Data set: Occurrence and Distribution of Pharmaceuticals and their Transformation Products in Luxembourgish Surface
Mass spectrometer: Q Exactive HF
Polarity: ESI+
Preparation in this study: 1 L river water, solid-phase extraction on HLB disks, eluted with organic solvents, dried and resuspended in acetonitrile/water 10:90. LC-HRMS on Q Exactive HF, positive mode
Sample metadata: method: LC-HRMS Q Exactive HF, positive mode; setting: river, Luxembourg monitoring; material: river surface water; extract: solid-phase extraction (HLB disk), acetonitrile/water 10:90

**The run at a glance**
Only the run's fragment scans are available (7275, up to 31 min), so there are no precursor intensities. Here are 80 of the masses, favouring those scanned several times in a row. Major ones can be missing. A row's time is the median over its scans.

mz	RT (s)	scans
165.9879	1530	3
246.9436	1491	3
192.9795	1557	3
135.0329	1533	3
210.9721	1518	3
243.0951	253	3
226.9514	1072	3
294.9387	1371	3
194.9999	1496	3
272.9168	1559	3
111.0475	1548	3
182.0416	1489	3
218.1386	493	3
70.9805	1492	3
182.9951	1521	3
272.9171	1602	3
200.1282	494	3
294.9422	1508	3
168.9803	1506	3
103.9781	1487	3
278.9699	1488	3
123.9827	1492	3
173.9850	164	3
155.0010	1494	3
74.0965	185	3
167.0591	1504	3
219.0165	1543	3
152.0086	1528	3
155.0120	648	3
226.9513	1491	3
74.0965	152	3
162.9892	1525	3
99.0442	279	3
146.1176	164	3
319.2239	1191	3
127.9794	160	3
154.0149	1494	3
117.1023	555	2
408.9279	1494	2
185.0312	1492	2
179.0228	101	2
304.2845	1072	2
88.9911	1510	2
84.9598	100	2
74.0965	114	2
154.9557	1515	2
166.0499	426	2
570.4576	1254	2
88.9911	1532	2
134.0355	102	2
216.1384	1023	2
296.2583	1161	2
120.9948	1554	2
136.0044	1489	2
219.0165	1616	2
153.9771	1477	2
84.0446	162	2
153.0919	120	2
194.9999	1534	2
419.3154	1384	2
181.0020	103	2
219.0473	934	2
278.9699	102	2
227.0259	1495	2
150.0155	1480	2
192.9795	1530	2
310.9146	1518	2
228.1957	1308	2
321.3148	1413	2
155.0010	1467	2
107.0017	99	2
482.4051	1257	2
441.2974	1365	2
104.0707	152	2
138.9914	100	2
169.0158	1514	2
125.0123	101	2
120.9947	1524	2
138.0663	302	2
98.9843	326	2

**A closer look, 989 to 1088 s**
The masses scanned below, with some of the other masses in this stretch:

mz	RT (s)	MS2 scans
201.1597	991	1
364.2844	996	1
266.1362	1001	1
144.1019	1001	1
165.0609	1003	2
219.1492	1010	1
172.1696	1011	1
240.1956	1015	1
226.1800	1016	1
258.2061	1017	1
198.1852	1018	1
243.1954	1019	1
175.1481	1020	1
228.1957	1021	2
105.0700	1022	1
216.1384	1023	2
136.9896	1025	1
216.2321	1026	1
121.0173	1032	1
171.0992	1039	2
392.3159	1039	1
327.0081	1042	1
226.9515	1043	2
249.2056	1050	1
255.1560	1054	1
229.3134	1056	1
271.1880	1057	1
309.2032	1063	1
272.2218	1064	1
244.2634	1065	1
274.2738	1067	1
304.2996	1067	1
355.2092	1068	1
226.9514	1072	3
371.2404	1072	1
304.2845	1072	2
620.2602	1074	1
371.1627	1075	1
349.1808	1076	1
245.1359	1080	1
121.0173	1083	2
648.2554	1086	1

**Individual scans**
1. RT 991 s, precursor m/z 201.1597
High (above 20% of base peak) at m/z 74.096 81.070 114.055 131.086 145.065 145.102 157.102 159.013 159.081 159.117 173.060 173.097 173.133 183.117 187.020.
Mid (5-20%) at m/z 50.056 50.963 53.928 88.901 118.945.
By mass alone: 114.055 C5H8NO2+, 81.070 C6H9+, 74.096 C4H12N+.

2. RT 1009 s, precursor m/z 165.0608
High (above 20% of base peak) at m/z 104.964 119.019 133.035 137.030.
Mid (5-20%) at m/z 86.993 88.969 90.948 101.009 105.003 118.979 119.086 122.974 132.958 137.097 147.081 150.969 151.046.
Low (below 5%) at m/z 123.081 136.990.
Reads as magnesium adduct ion (MgC4H13O5+).

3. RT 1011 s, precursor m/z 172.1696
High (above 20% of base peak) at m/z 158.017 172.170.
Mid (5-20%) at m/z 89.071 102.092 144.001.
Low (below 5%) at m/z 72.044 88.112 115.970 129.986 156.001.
Tentative composition C10H22NO+.

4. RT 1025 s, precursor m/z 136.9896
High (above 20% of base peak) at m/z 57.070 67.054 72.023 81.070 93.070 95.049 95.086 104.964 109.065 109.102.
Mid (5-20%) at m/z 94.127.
Precursor loses CH4O to 104.964.

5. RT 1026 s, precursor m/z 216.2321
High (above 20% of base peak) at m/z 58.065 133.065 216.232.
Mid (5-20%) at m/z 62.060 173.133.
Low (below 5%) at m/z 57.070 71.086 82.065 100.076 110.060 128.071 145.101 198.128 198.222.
Ion formula C13H30NO+; adduct and structure open.

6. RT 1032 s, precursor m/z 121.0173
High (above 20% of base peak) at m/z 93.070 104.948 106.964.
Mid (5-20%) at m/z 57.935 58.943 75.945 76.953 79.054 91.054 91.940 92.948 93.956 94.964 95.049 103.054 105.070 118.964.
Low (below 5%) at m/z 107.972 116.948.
Unassigned.

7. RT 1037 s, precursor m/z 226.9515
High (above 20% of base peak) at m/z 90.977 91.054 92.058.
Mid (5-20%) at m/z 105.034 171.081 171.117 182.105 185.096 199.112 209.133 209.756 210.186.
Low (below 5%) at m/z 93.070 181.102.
Likely salt cluster ion. This scan alone may not settle the call.

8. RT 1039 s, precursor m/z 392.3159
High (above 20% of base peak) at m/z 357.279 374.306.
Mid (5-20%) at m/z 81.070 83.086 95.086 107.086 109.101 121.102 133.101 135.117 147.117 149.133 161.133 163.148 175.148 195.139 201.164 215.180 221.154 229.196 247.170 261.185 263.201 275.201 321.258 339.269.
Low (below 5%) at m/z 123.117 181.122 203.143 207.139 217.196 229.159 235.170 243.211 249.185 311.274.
Tentatively CC(CCC(=O)O)C1CCC2C3C(O)CC4CC(N)CCC4(C)C3CCC12C or a related isomer (C24H41NO3, [M+H]+). Likely class: Steroids and steroid derivatives.
Peak formulas, by exact mass:
- 374.306: C24H40NO2+
- 357.279: C24H37O2+
- 339.269: C24H35O+
- 321.258: C24H33+
- 311.274: C23H35+
- 275.201: C18H27O2+
- 263.201: C17H27O2+
- 261.185: C17H25O2+
- 249.185: C16H25O2+
- 247.170: C16H23O2+
- 243.211: C18H27+
- 235.170: C15H23O2+
- 229.196: C17H25+
- 221.154: C14H21O2+
- 217.196: C16H25+
- 215.180: C16H23+
- 207.139: C13H19O2+
- 203.143: C14H19O+
- 201.164: C15H21+
- 195.139: C12H19O2+
- 181.122: C11H17O2+
- 175.148: C13H19+
- 163.148: C12H19+
- 161.133: C12H17+
- 149.133: C11H17+
- 147.117: C11H15+
- 135.117: C10H15+
- 133.101: C10H13+
- 123.117: C9H15+
- 121.102: C9H13+
- 109.101: C8H13+
- 107.086: C8H11+
- 95.086: C7H11+
- 83.086: C6H11+
- 81.070: C6H9+
Chance of each structure for C24H41NO3 [M+H]+:
- CC(CCC(=O)O)C1CCC2C3C(O)CC4CC(N)CCC4(C)C3CCC12C (0.11)
- CC(CCC(=O)O)C1CCC2C3CCC4CC(N)CCC4(C)C3CC(O)C12C (0.08)
- other (0.81)

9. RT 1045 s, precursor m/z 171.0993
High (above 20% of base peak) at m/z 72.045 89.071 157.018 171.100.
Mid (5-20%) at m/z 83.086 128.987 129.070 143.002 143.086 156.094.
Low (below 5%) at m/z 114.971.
Unknown.

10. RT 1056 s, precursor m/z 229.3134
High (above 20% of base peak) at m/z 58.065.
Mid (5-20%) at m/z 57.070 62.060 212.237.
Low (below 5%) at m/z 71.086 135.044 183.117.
No annotation.

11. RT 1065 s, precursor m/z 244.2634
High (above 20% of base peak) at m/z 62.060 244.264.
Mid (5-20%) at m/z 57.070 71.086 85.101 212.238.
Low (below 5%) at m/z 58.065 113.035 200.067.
Likely formula C15H33NO ([M+H]+, ion C15H34NO+).
Peak formulas, by exact mass:
- 244.264: precursor
- 212.238: C14H30N+
- 85.101: C6H13+
- 71.086: C5H11+
- 62.060: C2H8NO+
- 58.065: C3H8N+
- 57.070: C4H9+
Chance of each structure for C15H33NO [M+H]+:
- 2-(tridecan-2-ylamino)ethanol, CCCCCCCCCCCC(C)NCCO (0.15)
- other (0.85)

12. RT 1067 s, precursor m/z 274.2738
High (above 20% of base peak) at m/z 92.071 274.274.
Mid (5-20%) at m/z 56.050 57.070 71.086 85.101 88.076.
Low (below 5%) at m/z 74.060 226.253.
Likely formula C16H35NO2 ([M+H]+, ion C16H36NO2+).
Peak formulas, by exact mass:
- 274.274: precursor
- 226.253: C15H32N+
- 92.071: C3H10NO2+
- 88.076: C4H10NO+
- 85.101: C6H13+
- 74.060: C3H8NO+
- 71.086: C5H11+
- 57.070: C4H9+
- 56.050: C3H6N+

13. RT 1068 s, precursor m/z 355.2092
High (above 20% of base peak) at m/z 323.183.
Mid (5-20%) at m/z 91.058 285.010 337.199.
Formula candidates: C15H35N2O3S2+, score 0.32. Precursor loses H2O to 337.199, CH4O to 323.183.

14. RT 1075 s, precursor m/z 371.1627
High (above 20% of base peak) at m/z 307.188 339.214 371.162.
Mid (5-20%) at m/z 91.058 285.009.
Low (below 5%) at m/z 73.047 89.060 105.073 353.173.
Tentative composition C20H28KO4+. This scan alone may not settle the call.

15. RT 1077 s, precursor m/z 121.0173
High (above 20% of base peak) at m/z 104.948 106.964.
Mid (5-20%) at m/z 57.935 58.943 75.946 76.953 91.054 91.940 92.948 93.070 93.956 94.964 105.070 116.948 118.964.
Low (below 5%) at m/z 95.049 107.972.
Likely inorganic or metal-containing ion.

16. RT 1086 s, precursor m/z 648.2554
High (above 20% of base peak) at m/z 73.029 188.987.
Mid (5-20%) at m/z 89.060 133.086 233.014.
Formula candidates: C25H48NO14P2+, score 0.25. By mass alone: 133.086 C6H13O3+, 89.060 C4H9O2+, 73.029 C3H5O2+. Commonly read as 89.060 (polyethylene glycol unit), though other structures fit.

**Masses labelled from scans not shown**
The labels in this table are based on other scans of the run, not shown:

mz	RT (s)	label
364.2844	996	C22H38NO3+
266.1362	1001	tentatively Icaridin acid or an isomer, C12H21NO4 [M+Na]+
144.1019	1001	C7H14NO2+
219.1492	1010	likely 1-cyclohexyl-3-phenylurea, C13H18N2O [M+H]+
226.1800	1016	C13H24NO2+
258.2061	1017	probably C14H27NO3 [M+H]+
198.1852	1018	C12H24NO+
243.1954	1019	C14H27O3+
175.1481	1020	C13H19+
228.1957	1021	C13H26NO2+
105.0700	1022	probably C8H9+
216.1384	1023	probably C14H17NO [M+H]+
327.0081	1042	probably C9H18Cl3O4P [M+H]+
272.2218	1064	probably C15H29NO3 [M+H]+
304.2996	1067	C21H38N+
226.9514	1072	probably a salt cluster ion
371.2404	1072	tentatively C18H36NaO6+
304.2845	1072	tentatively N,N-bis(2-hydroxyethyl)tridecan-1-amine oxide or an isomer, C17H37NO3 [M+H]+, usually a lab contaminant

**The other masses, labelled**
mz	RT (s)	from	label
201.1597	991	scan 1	unknown
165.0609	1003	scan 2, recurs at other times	probably a magnesium adduct ion (perhaps background, or a peak's tail)
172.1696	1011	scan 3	tentatively C10H22NO+
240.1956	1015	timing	probably [M+H-H2O]+ of the molecule that gives 258.2061 (C14H27NO3)
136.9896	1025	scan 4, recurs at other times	unknown (perhaps background, or a peak's tail)
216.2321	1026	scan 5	probably C13H30NO+
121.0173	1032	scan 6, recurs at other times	unknown (perhaps background, or a peak's tail)
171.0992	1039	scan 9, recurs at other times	unknown (perhaps background, or a peak's tail)
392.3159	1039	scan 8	tentatively CC(CCC(=O)O)C1CCC2C3C(O)CC4CC(N)CCC4(C)C3CCC12C or an isomer, C24H41NO3 [M+H]+
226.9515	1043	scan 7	probably a salt cluster ion
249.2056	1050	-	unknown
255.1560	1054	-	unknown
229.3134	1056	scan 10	unknown
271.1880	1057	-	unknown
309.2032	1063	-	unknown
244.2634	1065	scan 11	probably C15H33NO [M+H]+
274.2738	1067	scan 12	probably C16H35NO2 [M+H]+
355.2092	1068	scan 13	unknown
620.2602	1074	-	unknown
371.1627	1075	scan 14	tentatively C20H28KO4+
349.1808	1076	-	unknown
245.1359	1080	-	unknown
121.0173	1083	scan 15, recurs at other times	probably an inorganic or metal-containing ion (perhaps background, or a peak's tail)
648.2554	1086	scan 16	unknown

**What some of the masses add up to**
- At 1017 s, 2 masses probably come from one molecule, C14H27NO3: 258.2061 [M+H]+ and 240.1956 [M+H-H2O]+.